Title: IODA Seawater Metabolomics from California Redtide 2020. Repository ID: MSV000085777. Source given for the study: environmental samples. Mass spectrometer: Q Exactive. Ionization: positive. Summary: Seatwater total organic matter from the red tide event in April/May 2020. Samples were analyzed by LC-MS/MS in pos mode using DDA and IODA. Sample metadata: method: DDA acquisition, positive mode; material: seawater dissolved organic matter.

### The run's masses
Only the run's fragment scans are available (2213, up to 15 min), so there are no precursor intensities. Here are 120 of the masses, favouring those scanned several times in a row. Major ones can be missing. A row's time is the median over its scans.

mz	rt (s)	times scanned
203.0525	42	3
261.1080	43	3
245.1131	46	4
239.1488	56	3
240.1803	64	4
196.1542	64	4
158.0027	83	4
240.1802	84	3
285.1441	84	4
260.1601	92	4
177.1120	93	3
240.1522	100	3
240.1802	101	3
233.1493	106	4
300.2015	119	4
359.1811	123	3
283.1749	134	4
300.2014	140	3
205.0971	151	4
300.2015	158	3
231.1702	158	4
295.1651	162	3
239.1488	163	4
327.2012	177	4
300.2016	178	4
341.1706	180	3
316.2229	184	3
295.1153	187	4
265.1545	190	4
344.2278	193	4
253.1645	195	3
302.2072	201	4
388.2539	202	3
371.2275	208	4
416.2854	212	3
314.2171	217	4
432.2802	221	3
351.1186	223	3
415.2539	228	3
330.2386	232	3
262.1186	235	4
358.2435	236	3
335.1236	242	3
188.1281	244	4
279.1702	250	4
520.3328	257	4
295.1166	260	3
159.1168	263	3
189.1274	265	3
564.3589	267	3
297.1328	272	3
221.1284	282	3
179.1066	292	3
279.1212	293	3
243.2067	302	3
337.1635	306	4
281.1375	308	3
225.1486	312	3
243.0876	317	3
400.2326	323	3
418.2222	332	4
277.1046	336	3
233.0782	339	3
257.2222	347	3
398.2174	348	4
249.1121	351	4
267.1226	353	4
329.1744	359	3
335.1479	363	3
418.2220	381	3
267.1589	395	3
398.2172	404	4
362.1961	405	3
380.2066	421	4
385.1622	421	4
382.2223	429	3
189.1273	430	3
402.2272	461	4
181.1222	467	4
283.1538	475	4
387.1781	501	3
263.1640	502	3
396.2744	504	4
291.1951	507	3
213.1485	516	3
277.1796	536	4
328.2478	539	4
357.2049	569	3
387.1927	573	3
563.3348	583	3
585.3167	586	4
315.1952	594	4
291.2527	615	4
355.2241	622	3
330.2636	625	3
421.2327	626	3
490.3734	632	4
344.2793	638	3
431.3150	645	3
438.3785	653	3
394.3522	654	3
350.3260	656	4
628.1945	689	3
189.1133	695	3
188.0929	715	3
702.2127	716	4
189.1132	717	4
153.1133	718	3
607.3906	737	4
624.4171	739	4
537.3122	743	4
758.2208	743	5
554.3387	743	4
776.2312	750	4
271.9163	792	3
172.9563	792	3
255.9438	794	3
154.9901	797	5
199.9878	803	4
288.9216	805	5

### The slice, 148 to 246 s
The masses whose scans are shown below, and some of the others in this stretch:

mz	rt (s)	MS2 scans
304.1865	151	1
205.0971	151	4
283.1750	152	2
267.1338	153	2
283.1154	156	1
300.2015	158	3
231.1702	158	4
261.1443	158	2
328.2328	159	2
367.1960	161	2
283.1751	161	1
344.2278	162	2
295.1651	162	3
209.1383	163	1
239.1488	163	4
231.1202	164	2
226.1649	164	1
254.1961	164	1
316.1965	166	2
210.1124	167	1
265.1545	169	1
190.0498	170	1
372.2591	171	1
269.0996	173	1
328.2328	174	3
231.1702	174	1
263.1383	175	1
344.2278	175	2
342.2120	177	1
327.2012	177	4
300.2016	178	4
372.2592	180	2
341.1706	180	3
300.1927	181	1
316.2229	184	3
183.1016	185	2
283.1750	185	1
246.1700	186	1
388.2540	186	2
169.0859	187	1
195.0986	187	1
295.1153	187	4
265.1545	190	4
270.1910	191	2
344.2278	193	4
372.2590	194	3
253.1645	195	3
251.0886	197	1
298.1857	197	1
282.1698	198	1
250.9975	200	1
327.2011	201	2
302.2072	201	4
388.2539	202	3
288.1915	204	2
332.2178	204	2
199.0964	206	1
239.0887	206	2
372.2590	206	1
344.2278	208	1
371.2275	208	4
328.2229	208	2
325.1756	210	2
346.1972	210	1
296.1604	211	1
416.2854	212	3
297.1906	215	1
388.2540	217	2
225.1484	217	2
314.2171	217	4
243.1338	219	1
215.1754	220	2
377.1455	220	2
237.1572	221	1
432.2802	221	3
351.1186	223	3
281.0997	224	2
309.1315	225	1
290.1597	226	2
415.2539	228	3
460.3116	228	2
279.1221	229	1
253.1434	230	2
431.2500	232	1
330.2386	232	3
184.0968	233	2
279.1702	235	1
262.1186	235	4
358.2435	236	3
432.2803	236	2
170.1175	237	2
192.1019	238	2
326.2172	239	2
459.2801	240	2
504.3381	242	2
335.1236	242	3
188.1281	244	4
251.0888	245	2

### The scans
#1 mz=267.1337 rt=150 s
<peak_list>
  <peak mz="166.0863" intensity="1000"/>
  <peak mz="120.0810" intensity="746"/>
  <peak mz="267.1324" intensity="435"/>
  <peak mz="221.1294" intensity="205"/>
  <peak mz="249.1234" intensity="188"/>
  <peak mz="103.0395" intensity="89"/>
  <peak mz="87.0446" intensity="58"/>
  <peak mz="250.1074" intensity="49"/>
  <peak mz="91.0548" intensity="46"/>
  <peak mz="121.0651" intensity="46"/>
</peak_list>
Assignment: [M+H]+ of C13H18N2O4; probably H-Thr-Phe-OH, CC(O)C(N)C(=O)NC(Cc1ccccc1)C(=O)O or a near isomer. Confidence 0.82. Class: Carboxylic acids and derivatives.
Fragment ions:
87.0446 C4H7O2+
91.0548 C7H7+
103.0395 C4H7O3+
120.0810 C8H10N+
121.0651 C8H9O+
166.0863 C9H12NO2+
221.1294 C12H17N2O2+ loss of CH2O2
249.1234 C13H17N2O3+ loss of H2O
250.1074 C13H16NO4+ loss of NH3
267.1324 C13H19N2O4+ precursor

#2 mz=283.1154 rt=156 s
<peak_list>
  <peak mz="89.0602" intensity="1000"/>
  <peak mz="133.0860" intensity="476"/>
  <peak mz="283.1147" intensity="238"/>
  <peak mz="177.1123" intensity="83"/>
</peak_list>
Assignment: Best ion formula, uncertain: C12H20NaO6+. The call may need more than this one scan. Confidence 0.82.
Fragment ions:
89.0602 C4H9O2+
177.1123 C8H17O4+
283.1147 C12H20NaO6+ precursor

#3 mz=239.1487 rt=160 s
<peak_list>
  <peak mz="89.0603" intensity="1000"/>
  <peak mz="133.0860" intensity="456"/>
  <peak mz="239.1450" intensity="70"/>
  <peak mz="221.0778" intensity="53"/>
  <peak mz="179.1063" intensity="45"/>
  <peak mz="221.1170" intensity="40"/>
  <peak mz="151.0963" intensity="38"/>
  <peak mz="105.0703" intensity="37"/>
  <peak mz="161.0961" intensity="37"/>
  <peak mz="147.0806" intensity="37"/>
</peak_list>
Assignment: The ion is C10H23O6+. Confidence 1.00. Class: Organooxygen compounds. Possibly formed in the source.
Fragment ions:
89.0603 C4H9O2+

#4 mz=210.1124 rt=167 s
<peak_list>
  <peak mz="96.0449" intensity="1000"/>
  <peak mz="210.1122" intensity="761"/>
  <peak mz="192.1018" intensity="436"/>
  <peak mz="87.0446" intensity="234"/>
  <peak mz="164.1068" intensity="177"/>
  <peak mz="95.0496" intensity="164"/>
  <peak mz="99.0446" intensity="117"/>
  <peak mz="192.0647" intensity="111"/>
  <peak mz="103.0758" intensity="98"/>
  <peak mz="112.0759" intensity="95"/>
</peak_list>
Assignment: The ion is C11H16NO3+. Confidence 1.00.
Fragment ions:
87.0446 C4H7O2+
95.0496 C6H7O+
96.0449 C5H6NO+
99.0446 C5H7O2+
103.0758 C5H11O2+
112.0759 C6H10NO+ loss of C5H6O2
164.1068 C10H14NO+ loss of CH2O2
192.1018 C11H14NO2+ loss of H2O
210.1122 C11H16NO3+ precursor

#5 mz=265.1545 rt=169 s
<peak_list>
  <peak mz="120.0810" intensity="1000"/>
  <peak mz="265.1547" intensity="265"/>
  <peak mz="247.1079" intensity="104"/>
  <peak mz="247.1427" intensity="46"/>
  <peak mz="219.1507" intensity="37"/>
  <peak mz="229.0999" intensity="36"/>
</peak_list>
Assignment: [M+H]+ of C14H20N2O3; probably Phenylalanylvaline, CC(C)C(NC(=O)C(N)Cc1ccccc1)C(=O)O or a near isomer. Confidence 0.73. Class: Carboxylic acids and derivatives.
Fragment ions:
120.0810 C8H10N+
265.1547 C14H21N2O3+ precursor

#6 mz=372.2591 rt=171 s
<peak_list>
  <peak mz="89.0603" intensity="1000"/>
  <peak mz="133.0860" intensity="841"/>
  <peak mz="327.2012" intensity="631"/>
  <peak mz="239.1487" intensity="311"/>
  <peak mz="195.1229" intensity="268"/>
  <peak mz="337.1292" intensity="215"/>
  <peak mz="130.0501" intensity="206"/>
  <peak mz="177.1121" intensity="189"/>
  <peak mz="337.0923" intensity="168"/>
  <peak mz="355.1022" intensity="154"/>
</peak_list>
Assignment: The ion is C16H38NO8+. Confidence 0.96. Class: Organooxygen compounds.
Fragment ions:
89.0603 C4H9O2+
177.1121 C8H17O4+
195.1229 C8H19O5+
239.1487 C10H23O6+
327.2012 C14H31O8+ loss of C2H7N

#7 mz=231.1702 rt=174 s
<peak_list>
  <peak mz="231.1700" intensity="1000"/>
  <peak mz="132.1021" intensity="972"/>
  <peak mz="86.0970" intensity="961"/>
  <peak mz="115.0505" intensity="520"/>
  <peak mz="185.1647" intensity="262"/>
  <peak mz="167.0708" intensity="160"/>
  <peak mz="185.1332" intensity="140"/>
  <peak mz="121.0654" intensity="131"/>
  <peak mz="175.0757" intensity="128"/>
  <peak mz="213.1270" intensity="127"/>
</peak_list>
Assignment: Likely formula C11H22N2O3 ([M+H]+, ion C11H23N2O3+). Confidence 0.97.
Fragment ions:
86.0970 C5H12N+
115.0505 C4H7N2O2+
121.0654 C8H9O+
132.1021 C6H14NO2+ loss of C5H9NO
185.1647 C10H21N2O+ loss of CH2O2
231.1700 C11H23N2O3+ precursor

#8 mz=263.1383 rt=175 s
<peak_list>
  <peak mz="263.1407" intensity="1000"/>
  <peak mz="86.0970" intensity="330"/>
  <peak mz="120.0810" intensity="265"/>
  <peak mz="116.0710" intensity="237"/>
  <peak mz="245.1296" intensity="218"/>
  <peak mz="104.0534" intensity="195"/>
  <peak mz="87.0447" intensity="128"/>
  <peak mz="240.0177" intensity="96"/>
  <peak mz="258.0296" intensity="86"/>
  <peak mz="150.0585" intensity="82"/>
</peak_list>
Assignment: Best ion formula, uncertain: C14H19N2O3+. Confidence 0.60.
Fragment ions:
86.0970 C5H12N+
87.0447 C4H7O2+
116.0710 C5H10NO2+
120.0810 C8H10N+
245.1296 C14H17N2O2+ loss of H2O
263.1407 C14H19N2O3+ precursor

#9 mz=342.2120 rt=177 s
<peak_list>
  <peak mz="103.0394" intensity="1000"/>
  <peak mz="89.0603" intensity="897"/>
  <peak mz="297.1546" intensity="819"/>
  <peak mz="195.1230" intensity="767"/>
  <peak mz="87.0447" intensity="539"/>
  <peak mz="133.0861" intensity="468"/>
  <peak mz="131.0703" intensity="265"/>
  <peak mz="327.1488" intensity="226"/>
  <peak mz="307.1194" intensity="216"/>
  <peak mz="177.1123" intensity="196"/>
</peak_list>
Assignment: Likely formula C14H28O8 ([M+NH4]+, ion C14H32NO8+). Confidence 0.94.
Fragment ions:
87.0447 C4H7O2+
89.0603 C4H9O2+
103.0394 C4H7O3+
131.0703 C6H11O3+
177.1123 C8H17O4+
195.1230 C8H19O5+
297.1546 C12H25O8+ loss of C2H7N

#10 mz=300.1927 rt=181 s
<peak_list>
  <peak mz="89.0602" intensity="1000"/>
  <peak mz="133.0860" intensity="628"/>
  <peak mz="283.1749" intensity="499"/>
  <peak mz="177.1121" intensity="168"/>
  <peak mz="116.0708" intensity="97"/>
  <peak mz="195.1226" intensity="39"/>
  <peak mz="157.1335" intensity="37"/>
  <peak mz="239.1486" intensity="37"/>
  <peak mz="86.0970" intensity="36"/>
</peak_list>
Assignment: Likely formula C14H25N3O4 ([M+H]+, ion C14H26N3O4+). Confidence 0.70.
Fragment ions:
116.0708 C5H10NO2+

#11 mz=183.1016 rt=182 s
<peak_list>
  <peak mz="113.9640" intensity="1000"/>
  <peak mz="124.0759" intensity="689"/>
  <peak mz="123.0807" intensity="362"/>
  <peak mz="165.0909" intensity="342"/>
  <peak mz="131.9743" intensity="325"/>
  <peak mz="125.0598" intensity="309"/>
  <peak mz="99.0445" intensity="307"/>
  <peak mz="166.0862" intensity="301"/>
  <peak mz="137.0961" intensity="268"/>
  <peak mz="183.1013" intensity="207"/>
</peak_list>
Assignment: Likely formula C10H14O3 ([M+H]+, ion C10H15O3+).

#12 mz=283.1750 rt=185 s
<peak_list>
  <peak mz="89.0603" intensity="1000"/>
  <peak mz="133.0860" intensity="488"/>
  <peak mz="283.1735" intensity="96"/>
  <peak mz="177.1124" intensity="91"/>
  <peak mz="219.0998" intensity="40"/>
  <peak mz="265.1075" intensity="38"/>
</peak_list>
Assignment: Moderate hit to Hexaethylene glycol, OCCOCCOCCOCCOCCOCCO; C12H26O7 as [M+H]+. The formula is firmer than the structure. Class: Organic oxygen compounds / Organooxygen compounds.
Fragment ions:
89.0603 C4H9O2+
177.1124 C8H17O4+
283.1735 C12H27O7+ precursor

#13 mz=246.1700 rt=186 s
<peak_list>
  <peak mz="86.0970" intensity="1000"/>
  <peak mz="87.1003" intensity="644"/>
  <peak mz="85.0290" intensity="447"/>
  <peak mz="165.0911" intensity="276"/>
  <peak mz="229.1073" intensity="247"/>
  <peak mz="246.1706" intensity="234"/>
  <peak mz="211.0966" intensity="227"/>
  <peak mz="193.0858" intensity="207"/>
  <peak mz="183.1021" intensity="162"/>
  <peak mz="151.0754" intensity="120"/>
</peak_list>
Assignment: The ion is C12H24NO4+. Confidence 0.94. Class: Carboxylic acids and derivatives.
Fragment ions:
85.0290 C4H5O2+
86.0970 C5H12N+
151.0754 C9H11O2+
165.0911 C10H13O2+
183.1021 C10H15O3+
246.1706 C12H24NO4+ precursor

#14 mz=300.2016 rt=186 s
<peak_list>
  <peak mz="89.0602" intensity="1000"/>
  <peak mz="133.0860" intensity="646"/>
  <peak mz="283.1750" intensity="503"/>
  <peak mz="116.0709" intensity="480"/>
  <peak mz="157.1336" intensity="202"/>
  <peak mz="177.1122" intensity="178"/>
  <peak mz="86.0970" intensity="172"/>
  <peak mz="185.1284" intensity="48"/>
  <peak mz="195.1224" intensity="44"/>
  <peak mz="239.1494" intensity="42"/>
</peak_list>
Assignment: The ion is C12H30NO7+. Confidence 1.00. Class: Organooxygen compounds.
Fragment ions:
89.0602 C4H9O2+
195.1224 C8H19O5+
239.1494 C10H23O6+ loss of C2H7NO
283.1750 C12H27O7+ loss of NH3

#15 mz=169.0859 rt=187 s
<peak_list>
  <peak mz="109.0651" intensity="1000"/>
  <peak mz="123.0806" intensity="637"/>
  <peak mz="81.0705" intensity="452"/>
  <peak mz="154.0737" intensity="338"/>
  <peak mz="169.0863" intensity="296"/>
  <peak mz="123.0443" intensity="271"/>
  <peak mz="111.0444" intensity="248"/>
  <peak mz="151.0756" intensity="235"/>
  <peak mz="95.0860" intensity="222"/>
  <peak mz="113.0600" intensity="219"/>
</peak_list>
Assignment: The ion is C9H13O3+. Confidence 1.00.
Fragment ions:
81.0705 C6H9+ loss of C3H4O3
95.0860 C7H11+ loss of C2H2O3
109.0651 C7H9O+ loss of C2H4O2
111.0444 C6H7O2+ loss of C3H6O
113.0600 C6H9O2+ loss of C3H4O
123.0443 C7H7O2+ loss of C2H6O
123.0806 C8H11O+ loss of CH2O2
151.0756 C9H11O2+ loss of H2O
169.0863 C9H13O3+ precursor
Possible structures for C9H12O3 [M+H]+ (probability):
3-methyl-2-(3-oxobutyl)-2H-furan-5-one, CC(=O)CCC1OC(=O)C=C1C, p=0.09
Epoxyoxophorone, CC1(C)CC(=O)C2OC2(C)C1=O, p=0.04
2-(3-oxobutyl)cyclopentane-1,3-dione, CC(=O)CCC1C(=O)CCC1=O, p=0.03
CC(=O)CCC1=C(C)COC1=O (in silico), p=0.03
other, p=0.81

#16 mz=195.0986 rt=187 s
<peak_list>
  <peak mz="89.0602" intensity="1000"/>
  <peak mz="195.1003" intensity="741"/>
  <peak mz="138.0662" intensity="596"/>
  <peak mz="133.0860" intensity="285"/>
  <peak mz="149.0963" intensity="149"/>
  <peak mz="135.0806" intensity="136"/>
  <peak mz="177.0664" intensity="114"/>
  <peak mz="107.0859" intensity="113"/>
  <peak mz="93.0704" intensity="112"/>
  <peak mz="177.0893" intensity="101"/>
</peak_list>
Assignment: Best ion formula, uncertain: C9H16NaO3+. The call may need more than this one scan. Confidence 0.73.
Fragment ions:
89.0602 C4H9O2+
93.0704 C7H9+
107.0859 C8H11+
135.0806 C9H11O+
177.0893 C9H14NaO2+ loss of H2O
195.1003 C9H16NaO3+ precursor

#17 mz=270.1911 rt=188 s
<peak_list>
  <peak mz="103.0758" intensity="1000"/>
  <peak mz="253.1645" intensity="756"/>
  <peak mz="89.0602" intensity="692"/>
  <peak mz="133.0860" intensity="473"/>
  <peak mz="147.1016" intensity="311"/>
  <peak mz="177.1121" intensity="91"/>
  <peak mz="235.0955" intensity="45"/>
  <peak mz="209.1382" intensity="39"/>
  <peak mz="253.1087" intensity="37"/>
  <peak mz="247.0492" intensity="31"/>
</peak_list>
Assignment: Best structure, with high confidence: 2,5,8,11,14-Pentaoxahexadecan-16-ol, COCCOCCOCCOCCOCCO (C11H24O6, [M+NH4]+). Confidence 0.95. Class: Organooxygen compounds.
Fragment ions:
89.0602 C4H9O2+
103.0758 C5H11O2+ from *CCOCCOC
147.1016 C7H15O3+ from *CCOCCOCCOC
177.1121 C8H17O4+
253.1645 C11H25O6+ loss of NH3
Possible structures for C11H24O6 [M+NH4]+ (probability):
2,5,8,11,14-Pentaoxahexadecan-16-ol, COCCOCCOCCOCCOCCO, p=0.95
other, p=0.05

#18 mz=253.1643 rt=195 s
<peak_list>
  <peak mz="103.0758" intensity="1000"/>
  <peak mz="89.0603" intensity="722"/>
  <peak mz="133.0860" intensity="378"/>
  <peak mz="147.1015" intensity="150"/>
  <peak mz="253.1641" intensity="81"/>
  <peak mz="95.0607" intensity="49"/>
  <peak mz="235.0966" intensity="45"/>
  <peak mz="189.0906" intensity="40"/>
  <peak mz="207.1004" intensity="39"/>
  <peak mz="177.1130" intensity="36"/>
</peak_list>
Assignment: Comes out with scan 17, and the two masses fit one molecule, C11H24O6, as [M+NH4]+ there and [M+H]+ here. [M+H]+ of C11H24O6, probably 2,5,8,11,14-Pentaoxahexadecan-16-ol, COCCOCCOCCOCCOCCO. Confidence 0.81. Class: Organooxygen compounds.
Fragment ions:
89.0603 C4H9O2+
103.0758 C5H11O2+ from *CCOCCOC
147.1015 C7H15O3+ from *CCOCCOCCOC
253.1641 C11H25O6+ precursor
Possible structures for C11H24O6 [M+H]+ (probability):
2,5,8,11,14-Pentaoxahexadecan-16-ol, COCCOCCOCCOCCOCCO, p=0.81
other, p=0.19

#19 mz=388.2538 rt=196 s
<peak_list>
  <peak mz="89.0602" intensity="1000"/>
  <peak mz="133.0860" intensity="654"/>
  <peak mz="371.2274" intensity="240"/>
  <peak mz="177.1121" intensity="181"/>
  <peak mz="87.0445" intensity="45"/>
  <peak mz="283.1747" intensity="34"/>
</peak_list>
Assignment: Best structure, with high confidence: Octaethylene glycol, OCCOCCOCCOCCOCCOCCOCCOCCO (C16H34O9, [M+NH4]+). Confidence 0.91. Class: Organooxygen compounds.
Fragment ions:
87.0445 C4H7O2+
89.0602 C4H9O2+ from *CCOCCO
177.1121 C8H17O4+ from *CCOCCOCCOCCO
371.2274 C16H35O9+ loss of NH3
Possible structures for C16H34O9 [M+NH4]+ (probability):
Octaethylene glycol, OCCOCCOCCOCCOCCOCCOCCOCCO, p=0.91
other, p=0.09

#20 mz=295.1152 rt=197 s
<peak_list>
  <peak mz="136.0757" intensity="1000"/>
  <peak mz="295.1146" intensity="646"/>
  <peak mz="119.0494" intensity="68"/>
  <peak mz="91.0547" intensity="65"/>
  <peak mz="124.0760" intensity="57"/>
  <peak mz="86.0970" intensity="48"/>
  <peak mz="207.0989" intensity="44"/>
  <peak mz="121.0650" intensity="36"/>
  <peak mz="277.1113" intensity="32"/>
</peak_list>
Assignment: Best ion formula, uncertain: C13H20NaO6+. The call may need more than this one scan. Much of the strong signal is not assigned to this ion.

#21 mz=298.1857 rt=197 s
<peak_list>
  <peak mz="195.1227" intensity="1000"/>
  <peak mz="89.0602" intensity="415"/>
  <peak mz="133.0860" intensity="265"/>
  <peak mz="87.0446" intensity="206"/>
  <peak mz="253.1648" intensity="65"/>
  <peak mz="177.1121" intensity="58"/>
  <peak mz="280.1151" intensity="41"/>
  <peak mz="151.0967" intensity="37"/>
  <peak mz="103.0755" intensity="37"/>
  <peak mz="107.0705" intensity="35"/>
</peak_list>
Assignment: Likely formula C12H24O7 ([M+NH4]+, ion C12H28NO7+). Confidence 0.98.
Fragment ions:
87.0446 C4H7O2+
89.0602 C4H9O2+
177.1121 C8H17O4+
195.1227 C8H19O5+
253.1648 C11H25O6+ loss of CH3NO
Possible structures for C12H24O7 [M+NH4]+ (probability):
O=CCOCCOCCOCCOCCOCCO, p=0.40
COC(=O)CCOCCOCCOCCOCCO, p=0.04
CC(C)(OCCOCCOCCOCCO)C(=O)O (in silico), p=0.03
other, p=0.53

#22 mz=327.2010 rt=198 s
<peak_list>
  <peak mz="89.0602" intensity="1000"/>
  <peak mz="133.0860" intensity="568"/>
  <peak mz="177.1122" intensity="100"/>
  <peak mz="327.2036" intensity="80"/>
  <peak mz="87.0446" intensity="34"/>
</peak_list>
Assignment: The ion is C14H31O8+. Confidence 1.00. Class: Organooxygen compounds.
Fragment ions:
89.0602 C4H9O2+
177.1122 C8H17O4+
327.2036 C14H31O8+ precursor

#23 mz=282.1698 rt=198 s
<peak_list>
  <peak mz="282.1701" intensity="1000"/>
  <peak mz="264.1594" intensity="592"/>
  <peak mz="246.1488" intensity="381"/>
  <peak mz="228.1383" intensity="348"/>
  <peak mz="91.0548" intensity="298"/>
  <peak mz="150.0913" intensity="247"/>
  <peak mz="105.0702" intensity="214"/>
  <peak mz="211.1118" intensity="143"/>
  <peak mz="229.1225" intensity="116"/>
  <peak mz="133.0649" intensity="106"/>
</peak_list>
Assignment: The ion is C15H24NO4+. Confidence 1.00.
Fragment ions:
91.0548 C7H7+
105.0702 C8H9+
133.0649 C9H9O+
150.0913 C9H12NO+
211.1118 C15H15O+
228.1383 C15H18NO+ loss of 3 H2O
229.1225 C15H17O2+ loss of 2 H2O + NH3
246.1488 C15H20NO2+ loss of 2 H2O
264.1594 C15H22NO3+ loss of H2O
282.1701 C15H24NO4+ precursor

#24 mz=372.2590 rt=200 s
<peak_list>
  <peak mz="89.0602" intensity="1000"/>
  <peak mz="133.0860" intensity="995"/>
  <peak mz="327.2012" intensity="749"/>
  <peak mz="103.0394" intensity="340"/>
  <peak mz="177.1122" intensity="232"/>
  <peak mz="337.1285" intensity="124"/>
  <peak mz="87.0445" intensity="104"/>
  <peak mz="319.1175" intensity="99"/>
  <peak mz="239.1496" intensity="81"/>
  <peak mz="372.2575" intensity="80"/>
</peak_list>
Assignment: Likely formula C16H34O8 ([M+NH4]+, ion C16H38NO8+). Confidence 0.94. Class: Organooxygen compounds.
Fragment ions:
87.0445 C4H7O2+
89.0602 C4H9O2+
103.0394 C4H7O3+
177.1122 C8H17O4+
239.1496 C10H23O6+
327.2012 C14H31O8+ loss of C2H7N
372.2575 C16H38NO8+ precursor
Possible structures for C16H34O8 [M+NH4]+ (probability):
CCOCCOCCOCCOCCOCCOCCOCCO, p=0.20
other, p=0.80

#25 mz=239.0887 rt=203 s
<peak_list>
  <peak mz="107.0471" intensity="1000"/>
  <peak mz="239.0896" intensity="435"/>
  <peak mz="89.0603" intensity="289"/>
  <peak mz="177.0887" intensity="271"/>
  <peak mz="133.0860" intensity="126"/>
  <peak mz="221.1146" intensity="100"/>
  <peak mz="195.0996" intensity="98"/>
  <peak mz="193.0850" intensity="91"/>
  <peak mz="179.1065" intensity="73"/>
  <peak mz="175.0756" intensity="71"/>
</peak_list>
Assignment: Likely formula C10H16O5 ([M+Na]+, ion C10H16NaO5+). Confidence 0.82.
Fragment ions:
89.0603 C4H9O2+
107.0471 C5H8NaO+
177.0887 C9H14NaO2+ loss of CH2O3
195.0996 C9H16NaO3+ loss of CO2
239.0896 C10H16NaO5+ precursor

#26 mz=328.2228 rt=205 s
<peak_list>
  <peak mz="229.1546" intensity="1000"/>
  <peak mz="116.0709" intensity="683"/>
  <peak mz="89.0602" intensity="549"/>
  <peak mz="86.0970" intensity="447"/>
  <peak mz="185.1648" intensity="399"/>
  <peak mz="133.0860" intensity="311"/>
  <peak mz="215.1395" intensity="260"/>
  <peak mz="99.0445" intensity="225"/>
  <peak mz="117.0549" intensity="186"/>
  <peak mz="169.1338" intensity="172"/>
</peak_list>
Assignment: Likely formula C16H29N3O4 ([M+H]+, ion C16H30N3O4+). Confidence 0.99.
Fragment ions:
86.0970 C5H12N+
99.0445 C5H7O2+
116.0709 C5H10NO2+
117.0549 C5H9O3+
169.1338 C9H17N2O+
185.1648 C10H21N2O+
215.1395 C10H19N2O3+
229.1546 C11H21N2O3+ loss of C5H9NO
Possible structures for C16H29N3O4 [M+H]+ (probability):
Diprotin B, CC(C)CC(NC(=O)C1CCCN1C(=O)C(N)C(C)C)C(=O)O, p=0.15
Ile-Pro-Val, CCC(C)C(N)C(=O)N1CCCC1C(=O)NC(C(=O)O)C(C)C, p=0.03
CCC(C)C(NC(=O)C1CCCN1C(=O)C(N)C(C)C)C(=O)O, p=0.03
other, p=0.79

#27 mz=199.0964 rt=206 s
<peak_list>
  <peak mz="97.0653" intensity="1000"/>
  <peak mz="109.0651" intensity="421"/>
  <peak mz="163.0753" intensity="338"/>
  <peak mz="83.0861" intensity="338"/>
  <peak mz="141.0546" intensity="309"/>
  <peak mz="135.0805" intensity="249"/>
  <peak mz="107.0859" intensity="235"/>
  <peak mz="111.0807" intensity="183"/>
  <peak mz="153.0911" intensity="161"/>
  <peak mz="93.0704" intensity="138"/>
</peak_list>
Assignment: Likely formula C10H14O4 ([M+H]+, ion C10H15O4+). Confidence 0.97.
Fragment ions:
83.0861 C6H11+
93.0704 C7H9+
97.0653 C6H9O+
107.0859 C8H11+ loss of C2H4O4
109.0651 C7H9O+ loss of C3H6O3
111.0807 C7H11O+ loss of C3H4O3
135.0805 C9H11O+ loss of CH2O2 + H2O
141.0546 C7H9O3+ loss of C3H6O
153.0911 C9H13O2+ loss of CH2O2
163.0753 C10H11O2+ loss of 2 H2O

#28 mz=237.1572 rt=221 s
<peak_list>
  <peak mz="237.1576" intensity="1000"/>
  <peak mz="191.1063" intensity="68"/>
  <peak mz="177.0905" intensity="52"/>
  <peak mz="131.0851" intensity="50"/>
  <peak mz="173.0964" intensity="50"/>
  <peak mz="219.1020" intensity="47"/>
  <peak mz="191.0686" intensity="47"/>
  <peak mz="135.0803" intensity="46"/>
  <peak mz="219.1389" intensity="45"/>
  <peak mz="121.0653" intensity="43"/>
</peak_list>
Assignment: Likely formula C11H22N2O2 ([M+Na]+, ion C11H22N2NaO2+). Another ion of the same compound would help confirm this. Confidence 0.92.
Fragment ions:
121.0653 C8H9O+
131.0851 C10H11+
135.0803 C9H11O+
237.1576 C11H22N2NaO2+ precursor

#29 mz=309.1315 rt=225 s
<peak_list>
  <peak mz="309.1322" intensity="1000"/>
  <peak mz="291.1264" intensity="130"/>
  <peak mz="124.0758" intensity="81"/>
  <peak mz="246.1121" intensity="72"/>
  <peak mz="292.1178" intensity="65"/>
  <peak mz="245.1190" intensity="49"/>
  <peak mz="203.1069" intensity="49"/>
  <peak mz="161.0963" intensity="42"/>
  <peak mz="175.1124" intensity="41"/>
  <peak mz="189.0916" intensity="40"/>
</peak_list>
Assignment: Best ion formula, uncertain: C14H22NaO6+. Another ion of the same compound would help confirm this. Confidence 0.78.
Fragment ions:
161.0963 C11H13O+
175.1124 C12H15O+
189.0916 C12H13O2+
203.1069 C13H15O2+
309.1322 C14H22NaO6+ precursor

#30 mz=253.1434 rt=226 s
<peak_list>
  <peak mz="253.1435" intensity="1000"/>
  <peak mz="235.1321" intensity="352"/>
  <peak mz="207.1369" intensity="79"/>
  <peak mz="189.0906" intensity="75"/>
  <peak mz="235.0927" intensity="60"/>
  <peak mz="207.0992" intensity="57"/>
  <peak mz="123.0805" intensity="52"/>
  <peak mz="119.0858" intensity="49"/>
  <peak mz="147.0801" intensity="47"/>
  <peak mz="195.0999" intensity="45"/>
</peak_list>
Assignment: Likely formula C14H20O4 ([M+H]+, ion C14H21O4+).

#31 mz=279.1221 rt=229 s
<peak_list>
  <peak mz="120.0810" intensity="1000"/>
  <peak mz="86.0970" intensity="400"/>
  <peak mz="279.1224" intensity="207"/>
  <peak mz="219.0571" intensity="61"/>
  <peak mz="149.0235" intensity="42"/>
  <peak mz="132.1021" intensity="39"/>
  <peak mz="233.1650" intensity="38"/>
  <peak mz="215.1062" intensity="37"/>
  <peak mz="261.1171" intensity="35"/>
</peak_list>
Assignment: Small ions: 120.0810 C8H10N+, 86.0970 C5H12N+.

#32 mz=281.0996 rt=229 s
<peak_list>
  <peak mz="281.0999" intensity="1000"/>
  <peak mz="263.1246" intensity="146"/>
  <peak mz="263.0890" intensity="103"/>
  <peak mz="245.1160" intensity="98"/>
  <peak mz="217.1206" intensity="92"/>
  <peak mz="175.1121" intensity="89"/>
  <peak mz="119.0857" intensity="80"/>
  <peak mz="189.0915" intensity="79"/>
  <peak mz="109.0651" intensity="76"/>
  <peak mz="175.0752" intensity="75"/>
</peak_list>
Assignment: Best ion formula, uncertain: C10H21N2O3S2+. This scan alone may not settle the call.

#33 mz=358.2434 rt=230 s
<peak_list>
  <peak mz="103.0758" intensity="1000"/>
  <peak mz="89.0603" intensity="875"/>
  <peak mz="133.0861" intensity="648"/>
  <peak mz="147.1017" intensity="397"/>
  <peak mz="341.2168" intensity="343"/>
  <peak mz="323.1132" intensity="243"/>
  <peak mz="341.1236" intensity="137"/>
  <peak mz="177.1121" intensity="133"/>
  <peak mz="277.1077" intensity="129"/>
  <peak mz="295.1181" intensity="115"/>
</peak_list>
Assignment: Tentatively COCCOCCOCCOCCOCCOCCOCCO or a related isomer (C15H32O8, [M+NH4]+). Confidence 0.51. Class: Organooxygen compounds.
Fragment ions:
89.0603 C4H9O2+
103.0758 C5H11O2+
147.1017 C7H15O3+
177.1121 C8H17O4+
341.2168 C15H33O8+ loss of NH3
Possible structures for C15H32O8 [M+NH4]+ (probability):
COCCOCCOCCOCCOCCOCCOCCO, p=0.40
other, p=0.60

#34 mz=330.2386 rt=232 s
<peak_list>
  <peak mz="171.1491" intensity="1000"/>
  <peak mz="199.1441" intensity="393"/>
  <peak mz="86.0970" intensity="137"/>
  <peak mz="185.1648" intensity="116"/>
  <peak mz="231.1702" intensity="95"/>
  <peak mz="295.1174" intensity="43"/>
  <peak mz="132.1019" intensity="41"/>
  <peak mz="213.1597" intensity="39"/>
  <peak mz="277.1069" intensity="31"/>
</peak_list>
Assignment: Likely formula C16H31N3O4 ([M+H]+, ion C16H32N3O4+). Confidence 0.99.
Fragment ions:
86.0970 C5H12N+
132.1019 C6H14NO2+
171.1491 C9H19N2O+
185.1648 C10H21N2O+
199.1441 C10H19N2O2+
231.1702 C11H23N2O3+ loss of C5H9NO
Possible structures for C16H31N3O4 [M+H]+ (probability):
Val-Val-Ile, CCC(C)C(NC(=O)C(NC(=O)C(N)C(C)C)C(C)C)C(=O)O, p=0.25
Val-Val-Leu, CC(C)CC(NC(=O)C(NC(=O)C(N)C(C)C)C(C)C)C(=O)O, p=0.16
other, p=0.59

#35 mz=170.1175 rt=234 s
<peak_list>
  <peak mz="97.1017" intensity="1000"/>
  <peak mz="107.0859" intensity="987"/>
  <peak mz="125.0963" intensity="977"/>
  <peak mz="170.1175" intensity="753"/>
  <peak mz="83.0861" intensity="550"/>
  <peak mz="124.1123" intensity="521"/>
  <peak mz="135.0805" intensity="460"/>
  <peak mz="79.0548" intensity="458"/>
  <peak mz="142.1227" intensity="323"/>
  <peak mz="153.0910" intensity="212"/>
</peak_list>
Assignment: The ion is C9H16NO2+. Confidence 1.00.
Fragment ions:
79.0548 C6H7+ loss of C3H9NO2
83.0861 C6H11+ loss of C3H5NO2
97.1017 C7H13+ loss of C2H3NO2
107.0859 C8H11+ loss of CH5NO2
124.1123 C8H14N+ loss of CH2O2
125.0963 C8H13O+ loss of CH3NO
135.0805 C9H11O+ loss of H2O + NH3
142.1227 C8H16NO+ loss of CO
153.0910 C9H13O2+ loss of NH3
170.1175 C9H16NO2+ precursor

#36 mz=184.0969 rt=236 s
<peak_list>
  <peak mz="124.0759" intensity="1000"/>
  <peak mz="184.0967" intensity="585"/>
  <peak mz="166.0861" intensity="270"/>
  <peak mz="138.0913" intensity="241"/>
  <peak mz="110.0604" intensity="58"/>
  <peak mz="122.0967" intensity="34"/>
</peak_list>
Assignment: Likely formula C9H13NO3 ([M+H]+, ion C9H14NO3+). Confidence 0.91.
Fragment ions:
110.0604 C6H8NO+ loss of C3H6O2
124.0759 C7H10NO+ loss of C2H4O2
138.0913 C8H12NO+ loss of CH2O2
166.0861 C9H12NO2+ loss of H2O
184.0967 C9H14NO3+ precursor
Possible structures for C9H13NO3 [M+H]+ (probability):
CC1(C)OC(=O)C2C(=O)NCCC21, p=0.07
O=C(O)CC12CCCN1C(=O)CC2 (in silico), p=0.04
other, p=0.89

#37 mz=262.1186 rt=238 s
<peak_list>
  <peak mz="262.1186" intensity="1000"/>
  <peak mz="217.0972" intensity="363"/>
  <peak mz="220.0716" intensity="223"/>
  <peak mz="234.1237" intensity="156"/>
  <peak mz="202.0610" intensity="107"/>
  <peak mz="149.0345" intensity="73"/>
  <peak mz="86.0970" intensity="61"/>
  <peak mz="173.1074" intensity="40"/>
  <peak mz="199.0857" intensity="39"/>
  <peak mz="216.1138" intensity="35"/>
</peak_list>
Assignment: [M+H]+, C13H15N3O3, CC(C)C1(C)N=C(c2ncccc2C(=O)O)NC1=O, Imazapyr [level 2].
Fragment ions:
86.0970 C5H12N+
149.0345 C7H5N2O2+
173.1074 C11H13N2+ loss of C2H3NO3
202.0610 C10H8N3O2+ loss of C3H8O
216.1138 C12H14N3O+ loss of CH2O2
217.0972 C12H13N2O2+ loss of CH3NO
220.0716 C10H10N3O3+ loss of C3H6
234.1237 C12H16N3O2+ loss of CO
262.1186 C13H16N3O3+ precursor

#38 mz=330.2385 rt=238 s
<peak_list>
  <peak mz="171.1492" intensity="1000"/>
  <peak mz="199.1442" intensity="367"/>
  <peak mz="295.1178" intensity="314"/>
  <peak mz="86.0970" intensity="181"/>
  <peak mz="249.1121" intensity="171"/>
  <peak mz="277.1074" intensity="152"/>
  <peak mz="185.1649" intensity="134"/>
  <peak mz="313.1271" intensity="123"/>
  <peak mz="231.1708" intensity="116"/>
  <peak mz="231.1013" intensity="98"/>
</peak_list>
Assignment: Likely formula C16H31N3O4 ([M+H]+, ion C16H32N3O4+). This scan alone may not settle the call. Confidence 0.92.
Fragment ions:
86.0970 C5H12N+
171.1492 C9H19N2O+
185.1649 C10H21N2O+
199.1442 C10H19N2O2+
231.1708 C11H23N2O3+ loss of C5H9NO

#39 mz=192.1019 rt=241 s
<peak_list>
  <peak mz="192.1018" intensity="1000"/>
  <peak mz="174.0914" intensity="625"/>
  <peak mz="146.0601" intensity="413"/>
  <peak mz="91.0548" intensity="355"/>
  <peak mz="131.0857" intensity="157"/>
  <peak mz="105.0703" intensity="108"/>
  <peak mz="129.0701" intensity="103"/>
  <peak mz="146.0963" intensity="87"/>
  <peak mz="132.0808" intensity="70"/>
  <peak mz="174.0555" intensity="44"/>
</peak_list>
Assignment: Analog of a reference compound (O=C(O)CCN1Cc2ccccc2C1=O); mass difference -13.9793, +H2 -O. So [M+H]+ of C11H13NO2. Treat the relationship as a lead only.
Fragment ions:
91.0548 C7H7+
105.0703 C8H9+ loss of C3H5NO2
132.0808 C9H10N+ loss of C2H4O2
146.0601 C9H8NO+ loss of C2H6O
174.0914 C11H12NO+ loss of H2O
192.1018 C11H14NO2+ precursor

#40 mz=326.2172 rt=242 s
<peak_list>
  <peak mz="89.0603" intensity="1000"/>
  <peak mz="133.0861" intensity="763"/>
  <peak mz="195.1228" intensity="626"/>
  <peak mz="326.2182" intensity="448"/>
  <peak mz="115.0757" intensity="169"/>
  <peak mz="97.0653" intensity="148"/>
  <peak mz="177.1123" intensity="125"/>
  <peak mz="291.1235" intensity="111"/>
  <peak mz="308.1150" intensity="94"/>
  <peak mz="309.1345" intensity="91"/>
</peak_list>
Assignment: Likely formula C14H28O7 ([M+NH4]+, ion C14H32NO7+). Confidence 0.93.
Fragment ions:
89.0603 C4H9O2+
97.0653 C6H9O+
115.0757 C6H11O2+
177.1123 C8H17O4+
195.1228 C8H19O5+
326.2182 C14H32NO7+ precursor
Possible structures for C14H28O7 [M+NH4]+ (probability):
C=COCCOCCOCCOCCOCCOCCO, p=0.13
21-Crown-7, C1COCCOCCOCCOCCOCCOCCO1, p=0.03
other, p=0.84

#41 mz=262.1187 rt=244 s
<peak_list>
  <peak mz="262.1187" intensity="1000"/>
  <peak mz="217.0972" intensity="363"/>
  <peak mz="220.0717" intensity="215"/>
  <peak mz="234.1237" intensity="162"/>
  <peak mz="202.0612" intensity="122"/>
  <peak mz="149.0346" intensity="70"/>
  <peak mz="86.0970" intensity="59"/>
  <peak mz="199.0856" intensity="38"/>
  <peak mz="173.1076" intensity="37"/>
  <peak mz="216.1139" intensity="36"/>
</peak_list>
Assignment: Neutral formula C13H15N3O3 ([M+H]+); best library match Imazapyr, SMILES CC(C)C1(C)N=C(c2ncccc2C(=O)O)NC1=O.
Fragment ions:
86.0970 C5H12N+
149.0346 C7H5N2O2+
173.1076 C11H13N2+ loss of C2H3NO3
202.0612 C10H8N3O2+ loss of C3H8O
216.1139 C12H14N3O+ loss of CH2O2
217.0972 C12H13N2O2+ loss of CH3NO
220.0717 C10H10N3O3+ loss of C3H6
234.1237 C12H16N3O2+ loss of CO
262.1187 C13H16N3O3+ precursor

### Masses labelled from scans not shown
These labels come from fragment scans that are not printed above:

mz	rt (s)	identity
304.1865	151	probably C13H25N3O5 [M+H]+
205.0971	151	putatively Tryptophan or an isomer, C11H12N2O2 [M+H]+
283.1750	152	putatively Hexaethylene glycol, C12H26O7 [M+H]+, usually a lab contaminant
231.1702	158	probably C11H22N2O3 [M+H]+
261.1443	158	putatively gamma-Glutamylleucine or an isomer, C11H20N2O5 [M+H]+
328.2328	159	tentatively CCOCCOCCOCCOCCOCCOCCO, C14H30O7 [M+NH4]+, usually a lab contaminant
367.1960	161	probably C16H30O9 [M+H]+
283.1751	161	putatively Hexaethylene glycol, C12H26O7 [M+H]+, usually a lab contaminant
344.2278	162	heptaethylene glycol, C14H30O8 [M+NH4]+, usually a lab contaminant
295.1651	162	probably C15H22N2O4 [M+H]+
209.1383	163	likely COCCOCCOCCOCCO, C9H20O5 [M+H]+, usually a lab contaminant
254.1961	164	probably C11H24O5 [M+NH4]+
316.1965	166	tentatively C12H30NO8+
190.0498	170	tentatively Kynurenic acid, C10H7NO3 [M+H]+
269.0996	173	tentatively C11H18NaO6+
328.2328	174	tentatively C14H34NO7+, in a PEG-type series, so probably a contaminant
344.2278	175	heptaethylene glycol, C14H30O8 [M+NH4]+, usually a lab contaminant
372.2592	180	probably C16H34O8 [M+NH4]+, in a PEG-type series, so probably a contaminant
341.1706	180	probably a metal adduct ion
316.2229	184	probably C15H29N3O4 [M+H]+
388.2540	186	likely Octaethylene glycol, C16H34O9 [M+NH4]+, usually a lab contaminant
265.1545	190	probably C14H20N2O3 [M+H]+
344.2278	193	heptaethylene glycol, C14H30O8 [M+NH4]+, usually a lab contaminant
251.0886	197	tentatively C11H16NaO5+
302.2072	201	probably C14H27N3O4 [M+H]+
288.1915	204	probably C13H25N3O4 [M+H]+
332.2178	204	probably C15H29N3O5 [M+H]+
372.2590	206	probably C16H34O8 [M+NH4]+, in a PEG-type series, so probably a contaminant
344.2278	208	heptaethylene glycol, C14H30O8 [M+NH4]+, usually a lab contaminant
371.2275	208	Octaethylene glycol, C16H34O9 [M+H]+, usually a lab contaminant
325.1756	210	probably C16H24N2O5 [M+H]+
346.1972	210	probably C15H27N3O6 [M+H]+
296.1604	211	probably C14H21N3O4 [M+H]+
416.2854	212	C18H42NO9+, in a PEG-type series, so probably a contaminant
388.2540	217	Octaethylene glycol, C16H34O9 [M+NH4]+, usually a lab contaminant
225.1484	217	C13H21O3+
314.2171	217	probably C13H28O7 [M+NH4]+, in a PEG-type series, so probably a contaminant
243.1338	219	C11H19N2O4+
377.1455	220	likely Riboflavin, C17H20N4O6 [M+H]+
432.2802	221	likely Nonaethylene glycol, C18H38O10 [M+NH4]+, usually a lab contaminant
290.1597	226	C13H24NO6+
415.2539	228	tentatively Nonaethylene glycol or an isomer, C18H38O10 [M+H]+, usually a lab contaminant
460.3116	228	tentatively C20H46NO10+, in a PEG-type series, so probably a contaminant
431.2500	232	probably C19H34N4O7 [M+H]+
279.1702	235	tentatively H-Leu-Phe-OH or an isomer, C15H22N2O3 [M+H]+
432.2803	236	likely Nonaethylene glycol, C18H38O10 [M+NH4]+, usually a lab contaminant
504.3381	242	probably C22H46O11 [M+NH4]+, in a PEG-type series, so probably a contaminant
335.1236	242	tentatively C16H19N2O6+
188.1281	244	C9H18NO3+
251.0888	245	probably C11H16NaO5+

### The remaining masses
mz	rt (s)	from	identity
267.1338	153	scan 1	likely H-Thr-Phe-OH or an isomer, C13H18N2O4 [M+H]+
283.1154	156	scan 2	tentatively C12H20NaO6+
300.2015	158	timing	probably [M+NH4]+ of the molecule that gives 283.1751 (putatively Hexaethylene glycol), usually a lab contaminant
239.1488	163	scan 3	C10H23O6+, in a PEG-type series, so probably a contaminant
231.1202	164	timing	probably [M+Na]+ of the molecule that gives 209.1383 (likely COCCOCCOCCOCCO), usually a lab contaminant
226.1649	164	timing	probably [M+NH4]+ of the molecule that gives 209.1383 (likely COCCOCCOCCOCCO), usually a lab contaminant
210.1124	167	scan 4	C11H16NO3+
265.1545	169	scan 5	likely Phenylalanylvaline or an isomer, C14H20N2O3 [M+H]+
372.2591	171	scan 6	C16H38NO8+, in a PEG-type series, so probably a contaminant
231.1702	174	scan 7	probably C11H22N2O3 [M+H]+
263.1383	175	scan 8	tentatively C14H19N2O3+
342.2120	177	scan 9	probably C14H28O8 [M+NH4]+
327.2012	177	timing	probably [M+H]+ of the molecule that gives 344.2278 (heptaethylene glycol), usually a lab contaminant
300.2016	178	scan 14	C12H30NO7+
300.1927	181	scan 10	probably C14H25N3O4 [M+H]+
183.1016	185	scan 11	probably C10H14O3 [M+H]+
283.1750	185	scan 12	tentatively Hexaethylene glycol or an isomer, C12H26O7 [M+H]+, usually a lab contaminant
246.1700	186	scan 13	C12H24NO4+
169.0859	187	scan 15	C9H13O3+
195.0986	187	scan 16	tentatively C9H16NaO3+
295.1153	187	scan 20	tentatively C13H20NaO6+ (the spectrum may be mixed)
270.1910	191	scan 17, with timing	probably [M+NH4]+ of the molecule that gives 253.1645 (likely 2,5,8,11,14-Pentaoxahexadecan-16-ol), usually a lab contaminant
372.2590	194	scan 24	probably C16H34O8 [M+NH4]+, in a PEG-type series, so probably a contaminant
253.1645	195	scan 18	likely 2,5,8,11,14-Pentaoxahexadecan-16-ol, C11H24O6 [M+H]+, usually a lab contaminant
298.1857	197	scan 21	probably C12H24O7 [M+NH4]+
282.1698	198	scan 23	C15H24NO4+
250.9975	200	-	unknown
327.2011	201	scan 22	C14H31O8+, in a PEG-type series, so probably a contaminant
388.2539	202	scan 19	Octaethylene glycol, C16H34O9 [M+NH4]+, usually a lab contaminant
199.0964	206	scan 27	probably C10H14O4 [M+H]+
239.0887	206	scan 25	probably C10H16O5 [M+Na]+
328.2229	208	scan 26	probably C16H29N3O4 [M+H]+
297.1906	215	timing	probably [M+H]+ of the molecule that gives 314.2171 (C13H28O7), in a PEG-type series, so probably a contaminant
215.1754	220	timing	probably [M+H]+ of the molecule that gives 237.1572 (C11H22N2O2)
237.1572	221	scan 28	probably C11H22N2O2 [M+Na]+
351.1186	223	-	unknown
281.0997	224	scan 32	tentatively C10H21N2O3S2+
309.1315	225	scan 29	tentatively C14H22NaO6+
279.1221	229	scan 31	unknown
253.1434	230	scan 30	probably C14H20O4 [M+H]+
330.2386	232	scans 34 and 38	probably C16H31N3O4 [M+H]+
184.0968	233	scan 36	probably C9H13NO3 [M+H]+
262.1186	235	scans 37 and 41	putatively Imazapyr, C13H15N3O3 [M+H]+
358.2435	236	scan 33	tentatively COCCOCCOCCOCCOCCOCCOCCO or an isomer, C15H32O8 [M+NH4]+, usually a lab contaminant
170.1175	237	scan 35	C9H16NO2+
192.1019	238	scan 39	probably C11H13NO2 [M+H]+
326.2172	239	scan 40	probably C14H28O7 [M+NH4]+
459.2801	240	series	probably a PEG-type polymer or detergent, in a series with steps of C2H4O

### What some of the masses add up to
- At 161 s, 2 masses probably come from one molecule, putatively Hexaethylene glycol (C12H26O7), usually a lab contaminant: 283.1751 [M+H]+ and 300.2015 [M+NH4]+.
- At 163 s, 3 masses probably come from one molecule, likely COCCOCCOCCOCCO (C9H20O5), usually a lab contaminant: 209.1383 [M+H]+, 231.1202 [M+Na]+ and 226.1649 [M+NH4]+.
- At 175 s, 2 masses probably come from one molecule, heptaethylene glycol (C14H30O8), usually a lab contaminant: 344.2278 [M+NH4]+ and 327.2012 [M+H]+.
- At 195 s, 2 masses probably come from one molecule, likely 2,5,8,11,14-Pentaoxahexadecan-16-ol (C11H24O6), usually a lab contaminant: 253.1645 [M+H]+ and 270.1910 [M+NH4]+.
- At 217 s, 2 masses probably come from one molecule, C13H28O7, in a PEG-type series, so probably a contaminant: 314.2171 [M+NH4]+ and 297.1906 [M+H]+.
- At 221 s, 2 masses probably come from one molecule, C11H22N2O2: 237.1572 [M+Na]+ and 215.1754 [M+H]+.